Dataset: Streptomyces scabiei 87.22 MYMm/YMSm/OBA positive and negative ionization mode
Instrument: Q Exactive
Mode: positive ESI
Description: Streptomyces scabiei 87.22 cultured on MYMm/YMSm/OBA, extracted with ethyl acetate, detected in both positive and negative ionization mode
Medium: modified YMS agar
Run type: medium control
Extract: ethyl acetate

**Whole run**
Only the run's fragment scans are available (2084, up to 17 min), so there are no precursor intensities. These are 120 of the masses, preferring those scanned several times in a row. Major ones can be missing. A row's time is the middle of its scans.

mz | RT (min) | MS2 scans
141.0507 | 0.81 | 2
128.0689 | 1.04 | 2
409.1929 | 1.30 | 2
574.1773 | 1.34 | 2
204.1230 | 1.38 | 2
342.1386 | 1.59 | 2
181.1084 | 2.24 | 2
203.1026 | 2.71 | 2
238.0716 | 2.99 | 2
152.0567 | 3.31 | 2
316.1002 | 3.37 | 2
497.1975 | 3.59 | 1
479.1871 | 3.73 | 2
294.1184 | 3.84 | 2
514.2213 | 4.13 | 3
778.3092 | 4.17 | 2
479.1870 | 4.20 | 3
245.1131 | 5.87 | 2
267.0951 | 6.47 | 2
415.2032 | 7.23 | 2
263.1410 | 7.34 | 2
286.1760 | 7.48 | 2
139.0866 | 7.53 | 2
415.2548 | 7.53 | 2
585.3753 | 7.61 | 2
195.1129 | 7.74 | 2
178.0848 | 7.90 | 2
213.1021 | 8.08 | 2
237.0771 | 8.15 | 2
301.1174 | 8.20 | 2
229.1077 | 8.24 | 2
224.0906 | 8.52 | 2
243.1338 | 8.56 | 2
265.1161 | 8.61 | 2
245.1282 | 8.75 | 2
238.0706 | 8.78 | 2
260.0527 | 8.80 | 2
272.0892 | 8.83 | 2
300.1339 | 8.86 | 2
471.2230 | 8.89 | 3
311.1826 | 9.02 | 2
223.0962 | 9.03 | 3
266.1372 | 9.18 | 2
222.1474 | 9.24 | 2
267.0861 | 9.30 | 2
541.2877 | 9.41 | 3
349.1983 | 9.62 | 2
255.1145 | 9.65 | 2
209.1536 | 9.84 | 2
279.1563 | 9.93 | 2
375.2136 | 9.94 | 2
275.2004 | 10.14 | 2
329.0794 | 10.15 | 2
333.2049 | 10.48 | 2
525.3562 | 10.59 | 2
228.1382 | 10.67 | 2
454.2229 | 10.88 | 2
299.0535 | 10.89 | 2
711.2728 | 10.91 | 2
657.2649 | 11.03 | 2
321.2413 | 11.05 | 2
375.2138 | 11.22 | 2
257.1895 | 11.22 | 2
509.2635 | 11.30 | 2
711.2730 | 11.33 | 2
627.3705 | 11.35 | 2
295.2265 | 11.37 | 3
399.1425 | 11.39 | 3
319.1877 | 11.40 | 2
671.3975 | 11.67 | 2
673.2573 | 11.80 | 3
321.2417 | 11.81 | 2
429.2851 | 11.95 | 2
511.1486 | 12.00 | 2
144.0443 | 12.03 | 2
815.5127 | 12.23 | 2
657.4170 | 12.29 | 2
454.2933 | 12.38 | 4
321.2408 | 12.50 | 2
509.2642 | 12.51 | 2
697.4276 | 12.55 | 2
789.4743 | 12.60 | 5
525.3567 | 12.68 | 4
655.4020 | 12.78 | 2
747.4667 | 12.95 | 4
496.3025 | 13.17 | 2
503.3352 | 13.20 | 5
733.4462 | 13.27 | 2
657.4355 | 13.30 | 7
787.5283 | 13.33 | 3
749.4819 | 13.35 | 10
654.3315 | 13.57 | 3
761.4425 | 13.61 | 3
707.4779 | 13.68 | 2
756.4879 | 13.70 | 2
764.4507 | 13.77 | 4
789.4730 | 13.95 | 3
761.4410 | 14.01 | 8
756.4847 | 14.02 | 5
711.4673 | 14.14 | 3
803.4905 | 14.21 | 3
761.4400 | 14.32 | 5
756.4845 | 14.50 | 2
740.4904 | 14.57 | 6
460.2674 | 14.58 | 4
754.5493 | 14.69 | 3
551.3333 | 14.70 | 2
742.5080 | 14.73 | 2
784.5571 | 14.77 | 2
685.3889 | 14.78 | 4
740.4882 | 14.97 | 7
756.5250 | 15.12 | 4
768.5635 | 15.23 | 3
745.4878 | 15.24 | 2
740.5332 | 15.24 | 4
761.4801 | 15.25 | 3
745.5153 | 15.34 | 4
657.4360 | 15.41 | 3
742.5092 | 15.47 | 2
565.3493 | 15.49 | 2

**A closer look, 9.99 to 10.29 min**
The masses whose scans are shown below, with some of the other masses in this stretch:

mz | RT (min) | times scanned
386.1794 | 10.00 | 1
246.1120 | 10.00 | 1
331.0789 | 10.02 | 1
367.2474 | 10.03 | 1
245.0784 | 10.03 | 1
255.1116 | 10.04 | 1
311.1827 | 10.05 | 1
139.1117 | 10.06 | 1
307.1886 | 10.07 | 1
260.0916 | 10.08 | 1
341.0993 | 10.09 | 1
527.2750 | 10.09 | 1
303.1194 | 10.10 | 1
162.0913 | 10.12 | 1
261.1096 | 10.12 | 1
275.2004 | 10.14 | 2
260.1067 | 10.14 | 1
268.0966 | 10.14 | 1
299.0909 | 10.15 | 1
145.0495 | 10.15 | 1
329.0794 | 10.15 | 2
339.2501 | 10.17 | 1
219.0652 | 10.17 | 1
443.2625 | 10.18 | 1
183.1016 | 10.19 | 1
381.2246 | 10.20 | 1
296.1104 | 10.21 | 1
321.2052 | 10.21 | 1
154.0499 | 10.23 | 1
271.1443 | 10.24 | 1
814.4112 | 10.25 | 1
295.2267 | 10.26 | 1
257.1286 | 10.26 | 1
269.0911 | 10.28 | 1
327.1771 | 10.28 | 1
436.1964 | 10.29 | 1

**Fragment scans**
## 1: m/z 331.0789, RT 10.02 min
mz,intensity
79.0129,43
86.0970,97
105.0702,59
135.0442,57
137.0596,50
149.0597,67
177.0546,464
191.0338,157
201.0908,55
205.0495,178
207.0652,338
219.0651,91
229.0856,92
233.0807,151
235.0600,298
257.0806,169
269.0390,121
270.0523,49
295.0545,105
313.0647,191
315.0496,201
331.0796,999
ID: By mass alone: 105.0702 C8H9+, 86.0970 C5H12N+.

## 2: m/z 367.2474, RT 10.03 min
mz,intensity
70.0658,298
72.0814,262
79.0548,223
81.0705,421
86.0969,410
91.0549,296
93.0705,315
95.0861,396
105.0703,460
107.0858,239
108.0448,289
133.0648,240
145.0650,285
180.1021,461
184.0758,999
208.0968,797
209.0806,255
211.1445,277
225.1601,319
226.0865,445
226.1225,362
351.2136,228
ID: By mass alone: 108.0448 C6H6NO+, 107.0858 C8H11+, 105.0703 C8H9+, 95.0861 C7H11+, 93.0705 C7H9+, 91.0549 C7H7+, 86.0969 C5H12N+, 81.0705 C6H9+, 79.0548 C6H7+.

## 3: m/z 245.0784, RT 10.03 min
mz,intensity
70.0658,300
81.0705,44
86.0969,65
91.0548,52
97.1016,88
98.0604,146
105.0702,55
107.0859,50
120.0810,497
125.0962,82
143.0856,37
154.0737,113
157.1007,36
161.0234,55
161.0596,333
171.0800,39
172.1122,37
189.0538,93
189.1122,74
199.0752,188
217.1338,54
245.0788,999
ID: By mass alone: 143.0856 C11H11+, 125.0962 C8H13O+, 107.0859 C8H11+, 105.0702 C8H9+, 98.0604 C5H8NO+, 91.0548 C7H7+, 86.0969 C5H12N+, 81.0705 C6H9+.

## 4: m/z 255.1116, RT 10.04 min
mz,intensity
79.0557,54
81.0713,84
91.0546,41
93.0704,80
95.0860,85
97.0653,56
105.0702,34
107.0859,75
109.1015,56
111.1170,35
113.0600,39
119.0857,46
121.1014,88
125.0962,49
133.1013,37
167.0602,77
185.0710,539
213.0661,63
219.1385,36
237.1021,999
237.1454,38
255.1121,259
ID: Precursor loses H2O to 237.1021. By mass alone: 121.1014 C9H13+, 109.1015 C8H13+, 107.0859 C8H11+, 97.0653 C6H9O+, 95.0860 C7H11+, 93.0704 C7H9+.

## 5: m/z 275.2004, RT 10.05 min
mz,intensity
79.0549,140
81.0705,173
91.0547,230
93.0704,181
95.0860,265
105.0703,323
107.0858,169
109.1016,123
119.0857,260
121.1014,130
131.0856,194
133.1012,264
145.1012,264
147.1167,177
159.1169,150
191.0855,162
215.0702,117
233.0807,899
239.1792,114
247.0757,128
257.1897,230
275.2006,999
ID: Ion formula C18H27O2+; adduct and structure open.
Peaks:
79.0549 C6H7+
81.0705 C6H9+
91.0547 C7H7+
93.0704 C7H9+
95.0860 C7H11+
105.0703 C8H9+
107.0858 C8H11+
109.1016 C8H13+
119.0857 C9H11+
121.1014 C9H13+
131.0856 C10H11+
133.1012 C10H13+
145.1012 C11H13+
147.1167 C11H15+
159.1169 C12H15+
239.1792 C18H23+ loss of 2 H2O
257.1897 C18H25O+ loss of H2O
275.2006 C18H27O2+ (precursor)

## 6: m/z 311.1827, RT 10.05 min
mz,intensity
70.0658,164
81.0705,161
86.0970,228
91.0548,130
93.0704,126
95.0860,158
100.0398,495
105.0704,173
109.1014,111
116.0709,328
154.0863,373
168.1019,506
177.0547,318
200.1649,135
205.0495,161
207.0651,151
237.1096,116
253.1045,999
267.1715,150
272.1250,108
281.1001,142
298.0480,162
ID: By mass alone: 116.0709 C5H10NO2+, 109.1014 C8H13+, 105.0704 C8H9+, 100.0398 C4H6NO2+, 95.0860 C7H11+, 93.0704 C7H9+, 91.0548 C7H7+, 86.0970 C5H12N+, 81.0705 C6H9+.

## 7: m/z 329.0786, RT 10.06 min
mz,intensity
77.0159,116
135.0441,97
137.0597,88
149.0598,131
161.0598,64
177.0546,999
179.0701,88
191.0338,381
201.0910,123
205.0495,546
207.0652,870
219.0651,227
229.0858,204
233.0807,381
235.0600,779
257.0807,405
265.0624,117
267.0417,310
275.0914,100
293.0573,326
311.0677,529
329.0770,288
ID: Tentatively Peyroisocoumarin A, COc1cc(O)c2c(=O)oc(CC(O)C(Cl)C(C)O)cc2c1 or a related isomer (C15H17ClO6, [M+H]+). Likely class: Isocoumarins and derivatives.
Peaks:
77.0159 C3H6Cl+
135.0441 C8H7O2+
137.0597 C8H9O2+
149.0598 C9H9O2+
161.0598 C10H9O2+
177.0546 C10H9O3+
179.0701 C10H11O3+
191.0338 C10H7O4+
201.0910 C13H13O2+
205.0495 C11H9O4+
207.0652 C11H11O4+
219.0651 C12H11O4+
229.0858 C14H13O3+
233.0807 C13H13O4+ loss of C2H5ClO2
235.0600 C12H11O5+ loss of C3H7ClO
257.0807 C15H13O4+
265.0624 C14H14ClO3+ loss of CH2O2 + H2O
267.0417 C13H12ClO4+ loss of C2H6O2
275.0914 C15H15O5+
293.0573 C15H14ClO4+ loss of 2 H2O
311.0677 C15H16ClO5+ loss of H2O
329.0770 C15H18ClO6+ (precursor)
Structure candidates for C15H17ClO6 [M+H]+, most likely first:
Peyroisocoumarin A, COc1cc(O)c2c(=O)oc(CC(O)C(Cl)C(C)O)cc2c1, p=41%
COc1cc(O)c2c(=O)oc(CC(O)CC(O)CCl)cc2c1 (in silico), p=3%
none of these, p=56%

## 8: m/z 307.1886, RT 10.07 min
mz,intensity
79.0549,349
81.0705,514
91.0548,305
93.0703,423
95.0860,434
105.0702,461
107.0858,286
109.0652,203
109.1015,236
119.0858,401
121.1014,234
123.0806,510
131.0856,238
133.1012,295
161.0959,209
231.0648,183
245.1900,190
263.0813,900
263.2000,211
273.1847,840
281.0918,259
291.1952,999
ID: Precursor loses CO2 to 263.2000. By mass alone: 161.0959 C11H13O+, 133.1012 C10H13+, 131.0856 C10H11+, 123.0806 C8H11O+, 121.1014 C9H13+, 109.1015 C8H13+, 109.0652 C7H9O+, 107.0858 C8H11+, 105.0702 C8H9+, 95.0860 C7H11+, 93.0703 C7H9+, 91.0548 C7H7+, 81.0705 C6H9+, 79.0549 C6H7+.

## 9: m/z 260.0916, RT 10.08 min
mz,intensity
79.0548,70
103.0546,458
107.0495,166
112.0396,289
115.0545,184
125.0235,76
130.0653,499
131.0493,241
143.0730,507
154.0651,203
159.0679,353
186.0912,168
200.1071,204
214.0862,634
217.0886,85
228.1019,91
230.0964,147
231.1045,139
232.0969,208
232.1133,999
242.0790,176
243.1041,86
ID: Ion C14H14NO4+, likely [M+H]+ of C14H13NO4; structure open.
Peaks:
79.0548 C6H7+
103.0546 C8H7+
107.0495 C7H7O+
112.0396 C5H6NO2+
115.0545 C9H7+
125.0235 C6H5O3+
130.0653 C9H8N+
131.0493 C9H7O+
143.0730 C10H9N+•
154.0651 C11H8N+
159.0679 C10H9NO+•
186.0912 C12H12NO+ loss of C2H2O3
214.0862 C13H12NO2+ loss of CH2O2
232.0969 C13H14NO3+ loss of CO

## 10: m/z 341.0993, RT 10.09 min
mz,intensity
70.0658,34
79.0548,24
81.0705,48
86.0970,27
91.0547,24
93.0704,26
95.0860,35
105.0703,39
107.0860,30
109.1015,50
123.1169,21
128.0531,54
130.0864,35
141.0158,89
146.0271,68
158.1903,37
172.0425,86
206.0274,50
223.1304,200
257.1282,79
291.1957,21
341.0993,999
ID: By mass alone: 130.0864 C6H12NO2+, 123.1169 C9H15+, 109.1015 C8H13+, 107.0860 C8H11+, 105.0703 C8H9+, 95.0860 C7H11+, 93.0704 C7H9+, 91.0547 C7H7+, 86.0970 C5H12N+, 81.0705 C6H9+, 79.0548 C6H7+.

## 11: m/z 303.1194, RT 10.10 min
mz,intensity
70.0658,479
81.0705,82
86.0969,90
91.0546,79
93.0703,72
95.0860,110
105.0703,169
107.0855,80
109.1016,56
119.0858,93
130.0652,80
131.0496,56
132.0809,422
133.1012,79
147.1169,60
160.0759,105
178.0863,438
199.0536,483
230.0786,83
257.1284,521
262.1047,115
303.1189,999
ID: By mass alone: 147.1169 C11H15+, 133.1012 C10H13+, 119.0858 C9H11+, 109.1016 C8H13+, 107.0855 C8H11+, 105.0703 C8H9+, 95.0860 C7H11+, 93.0703 C7H9+, 91.0546 C7H7+, 86.0969 C5H12N+, 81.0705 C6H9+.

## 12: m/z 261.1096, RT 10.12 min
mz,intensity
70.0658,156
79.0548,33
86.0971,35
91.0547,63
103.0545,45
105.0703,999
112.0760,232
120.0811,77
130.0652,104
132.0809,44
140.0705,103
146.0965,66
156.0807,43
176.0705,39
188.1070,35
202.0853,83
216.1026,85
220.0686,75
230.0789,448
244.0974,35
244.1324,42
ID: By mass alone: 140.0705 C7H10NO2+, 130.0652 C9H8N+, 120.0811 C8H10N+, 112.0760 C6H10NO+, 105.0703 C8H9+, 91.0547 C7H7+.

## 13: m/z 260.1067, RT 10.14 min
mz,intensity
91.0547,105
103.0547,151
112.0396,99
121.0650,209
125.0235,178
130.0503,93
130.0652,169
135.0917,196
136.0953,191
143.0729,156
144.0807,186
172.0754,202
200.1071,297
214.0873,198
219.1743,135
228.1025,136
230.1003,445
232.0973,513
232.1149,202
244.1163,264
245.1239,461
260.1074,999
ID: Ion formula C18H14NO+; adduct and structure open. A better scan would help confirm this.

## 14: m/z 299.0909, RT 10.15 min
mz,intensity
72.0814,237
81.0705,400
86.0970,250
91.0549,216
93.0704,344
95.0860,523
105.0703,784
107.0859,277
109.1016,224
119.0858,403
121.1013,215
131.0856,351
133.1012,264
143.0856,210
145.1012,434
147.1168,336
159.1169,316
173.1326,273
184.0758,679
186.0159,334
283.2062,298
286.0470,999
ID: By mass alone: 159.1169 C12H15+, 147.1168 C11H15+, 145.1012 C11H13+, 143.0856 C11H11+, 133.1012 C10H13+, 131.0856 C10H11+, 121.1013 C9H13+, 119.0858 C9H11+, 109.1016 C8H13+, 107.0859 C8H11+, 105.0703 C8H9+, 95.0860 C7H11+, 93.0704 C7H9+, 91.0549 C7H7+, 86.0970 C5H12N+, 81.0705 C6H9+, 72.0814 C4H10N+.

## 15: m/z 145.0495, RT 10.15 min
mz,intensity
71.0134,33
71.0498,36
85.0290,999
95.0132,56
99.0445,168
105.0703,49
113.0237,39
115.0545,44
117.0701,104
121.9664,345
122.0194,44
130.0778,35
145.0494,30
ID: Ion formula C6H9O4+; adduct and structure open.
Peaks:
85.0290 C4H5O2+ loss of C2H4O2
95.0132 C5H3O2+
99.0445 C5H7O2+ loss of CH2O2
145.0494 C6H9O4+ (precursor)

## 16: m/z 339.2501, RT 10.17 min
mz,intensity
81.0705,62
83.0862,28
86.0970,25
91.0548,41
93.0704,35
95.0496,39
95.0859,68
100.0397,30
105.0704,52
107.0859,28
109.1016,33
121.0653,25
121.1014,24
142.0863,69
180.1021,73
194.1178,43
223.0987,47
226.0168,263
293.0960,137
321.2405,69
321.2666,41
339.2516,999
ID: Precursor loses H2O to 321.2405. By mass alone: 121.1014 C9H13+, 121.0653 C8H9O+, 109.1016 C8H13+, 107.0859 C8H11+, 105.0704 C8H9+, 100.0397 C4H6NO2+, 95.0859 C7H11+, 95.0496 C6H7O+, 93.0704 C7H9+, 91.0548 C7H7+, 86.0970 C5H12N+.

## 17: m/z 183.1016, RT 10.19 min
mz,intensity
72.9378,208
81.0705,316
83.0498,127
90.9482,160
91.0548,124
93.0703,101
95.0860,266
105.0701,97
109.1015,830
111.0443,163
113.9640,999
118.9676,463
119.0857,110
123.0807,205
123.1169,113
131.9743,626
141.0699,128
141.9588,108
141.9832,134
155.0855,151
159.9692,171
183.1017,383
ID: Ion C10H15O3+, likely [M+H]+ of C10H14O3; structure open. Much of the strong signal is not assigned to this ion.

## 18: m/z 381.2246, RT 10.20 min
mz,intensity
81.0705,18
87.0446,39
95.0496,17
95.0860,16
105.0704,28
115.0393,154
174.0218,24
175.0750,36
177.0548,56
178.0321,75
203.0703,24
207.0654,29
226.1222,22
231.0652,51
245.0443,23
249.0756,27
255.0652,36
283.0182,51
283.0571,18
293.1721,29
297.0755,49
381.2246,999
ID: By mass alone: 115.0393 C5H7O3+, 105.0704 C8H9+, 95.0860 C7H11+, 95.0496 C6H7O+, 87.0446 C4H7O2+, 81.0705 C6H9+.

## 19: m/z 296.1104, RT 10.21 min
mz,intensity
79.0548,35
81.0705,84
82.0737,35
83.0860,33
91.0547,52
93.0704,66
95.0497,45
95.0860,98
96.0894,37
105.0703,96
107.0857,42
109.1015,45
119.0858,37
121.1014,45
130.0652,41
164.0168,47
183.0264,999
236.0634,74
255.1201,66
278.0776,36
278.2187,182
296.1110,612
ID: By mass alone: 105.0703 C8H9+, 95.0860 C7H11+, 93.0704 C7H9+, 91.0547 C7H7+, 81.0705 C6H9+. Ranked ion formulas (unconfirmed): C18H18NOS+, score 0.35.

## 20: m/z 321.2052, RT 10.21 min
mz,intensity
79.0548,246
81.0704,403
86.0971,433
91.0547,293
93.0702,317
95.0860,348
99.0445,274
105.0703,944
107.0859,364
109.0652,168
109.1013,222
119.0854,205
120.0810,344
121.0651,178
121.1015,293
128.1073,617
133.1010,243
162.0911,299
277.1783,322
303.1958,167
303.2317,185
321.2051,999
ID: Precursor loses H2O to 303.1958. By mass alone: 133.1010 C10H13+, 128.1073 C7H14NO+, 121.1015 C9H13+, 121.0651 C8H9O+, 120.0810 C8H10N+, 119.0854 C9H11+, 109.1013 C8H13+, 109.0652 C7H9O+, 107.0859 C8H11+, 105.0703 C8H9+, 99.0445 C5H7O2+, 95.0860 C7H11+, 93.0702 C7H9+, 91.0547 C7H7+, 86.0971 C5H12N+, 81.0704 C6H9+, 79.0548 C6H7+.

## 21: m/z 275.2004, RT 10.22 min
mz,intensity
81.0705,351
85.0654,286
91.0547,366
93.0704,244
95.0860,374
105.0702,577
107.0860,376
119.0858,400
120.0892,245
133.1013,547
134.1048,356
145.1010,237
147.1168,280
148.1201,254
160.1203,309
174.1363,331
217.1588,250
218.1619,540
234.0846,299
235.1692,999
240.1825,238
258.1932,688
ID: Ion formula C18H27O2+; adduct and structure open.
Peaks:
81.0705 C6H9+
85.0654 C5H9O+
91.0547 C7H7+
93.0704 C7H9+
95.0860 C7H11+
105.0702 C8H9+
107.0860 C8H11+
119.0858 C9H11+
133.1013 C10H13+
145.1010 C11H13+
147.1168 C11H15+
217.1588 C15H21O+ loss of C3H6O
235.1692 C15H23O2+ loss of C3H4

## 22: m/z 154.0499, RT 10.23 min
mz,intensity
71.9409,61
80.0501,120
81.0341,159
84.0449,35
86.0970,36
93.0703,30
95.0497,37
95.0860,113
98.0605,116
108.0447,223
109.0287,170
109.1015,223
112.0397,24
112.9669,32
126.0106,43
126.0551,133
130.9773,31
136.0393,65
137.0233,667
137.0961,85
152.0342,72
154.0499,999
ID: Ion C7H8NO3+, likely [M+H]+ of C7H7NO3; structure open.
Peaks:
80.0501 C5H6N+ loss of C2H2O3
81.0341 C5H5O+ loss of C2H3NO2
84.0449 C4H6NO+ loss of C3H2O2
95.0497 C6H7O+ loss of CHNO2
98.0605 C5H8NO+ loss of C2O2
108.0447 C6H6NO+ loss of CH2O2
109.0287 C6H5O2+ loss of CH3NO
126.0551 C6H8NO2+ loss of CO
136.0393 C7H6NO2+ loss of H2O
137.0233 C7H5O3+ loss of NH3
154.0499 C7H8NO3+ (precursor)

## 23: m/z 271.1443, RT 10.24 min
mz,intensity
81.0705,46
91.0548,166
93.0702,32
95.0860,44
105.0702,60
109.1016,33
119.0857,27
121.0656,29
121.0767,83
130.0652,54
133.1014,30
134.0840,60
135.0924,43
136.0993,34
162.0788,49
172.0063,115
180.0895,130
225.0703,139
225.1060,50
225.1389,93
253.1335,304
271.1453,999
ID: Ion C16H19N2O2+, likely [M+H]+ of C16H18N2O2; structure open.
Peaks:
81.0705 C6H9+
91.0548 C7H7+
93.0702 C7H9+
95.0860 C7H11+
105.0702 C8H9+
109.1016 C8H13+
119.0857 C9H11+
121.0656 C8H9O+
121.0767 C7H9N2+
130.0652 C9H8N+
133.1014 C10H13+
134.0840 C8H10N2+•
135.0924 C8H11N2+
136.0993 C8H12N2+•
162.0788 C9H10N2O+•
180.0895 C9H12N2O2+•
225.1389 C15H17N2+ loss of CH2O2
253.1335 C16H17N2O+ loss of H2O
271.1453 C16H19N2O2+ (precursor)

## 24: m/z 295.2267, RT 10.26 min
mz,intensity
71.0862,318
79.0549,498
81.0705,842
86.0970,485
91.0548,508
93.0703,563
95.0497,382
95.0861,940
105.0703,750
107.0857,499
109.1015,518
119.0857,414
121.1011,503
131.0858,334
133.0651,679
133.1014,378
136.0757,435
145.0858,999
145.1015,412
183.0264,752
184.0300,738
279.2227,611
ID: By mass alone: 145.0858 C7H13O3+, 133.1014 C10H13+, 121.1011 C9H13+, 119.0857 C9H11+, 109.1015 C8H13+, 107.0857 C8H11+, 105.0703 C8H9+, 95.0861 C7H11+, 95.0497 C6H7O+, 93.0703 C7H9+, 91.0548 C7H7+, 86.0970 C5H12N+, 81.0705 C6H9+.

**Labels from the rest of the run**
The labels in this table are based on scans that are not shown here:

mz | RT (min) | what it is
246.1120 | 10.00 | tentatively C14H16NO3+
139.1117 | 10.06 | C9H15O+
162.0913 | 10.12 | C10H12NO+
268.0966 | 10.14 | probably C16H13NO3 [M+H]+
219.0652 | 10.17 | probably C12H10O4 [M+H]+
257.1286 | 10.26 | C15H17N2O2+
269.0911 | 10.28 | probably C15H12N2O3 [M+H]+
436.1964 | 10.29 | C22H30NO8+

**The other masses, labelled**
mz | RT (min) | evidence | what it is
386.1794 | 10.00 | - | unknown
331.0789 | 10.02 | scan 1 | unknown
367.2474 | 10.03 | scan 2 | unknown
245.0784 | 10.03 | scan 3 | unknown
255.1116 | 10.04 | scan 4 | unknown
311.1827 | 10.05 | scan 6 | unknown
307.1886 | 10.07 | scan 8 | unknown
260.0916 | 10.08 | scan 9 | probably C14H13NO4 [M+H]+
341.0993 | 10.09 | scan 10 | unknown
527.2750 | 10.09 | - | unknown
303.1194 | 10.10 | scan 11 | unknown
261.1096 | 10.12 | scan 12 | unknown
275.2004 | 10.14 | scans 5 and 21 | C18H27O2+
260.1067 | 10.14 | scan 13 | probably C18H14NO+
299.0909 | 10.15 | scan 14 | unknown
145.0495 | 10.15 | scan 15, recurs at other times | C6H9O4+ (perhaps background, or a peak's tail)
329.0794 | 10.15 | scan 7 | tentatively Peyroisocoumarin A or an isomer, C15H17ClO6 [M+H]+
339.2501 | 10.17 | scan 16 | unknown
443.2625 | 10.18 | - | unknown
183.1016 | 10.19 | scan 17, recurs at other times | probably C10H14O3 [M+H]+ (the spectrum may be mixed) (perhaps background, or a peak's tail)
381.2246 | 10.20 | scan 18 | unknown
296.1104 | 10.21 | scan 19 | unknown
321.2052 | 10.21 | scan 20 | unknown
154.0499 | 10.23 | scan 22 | probably C7H7NO3 [M+H]+
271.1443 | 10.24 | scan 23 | probably C16H18N2O2 [M+H]+
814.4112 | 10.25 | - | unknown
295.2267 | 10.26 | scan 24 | unknown
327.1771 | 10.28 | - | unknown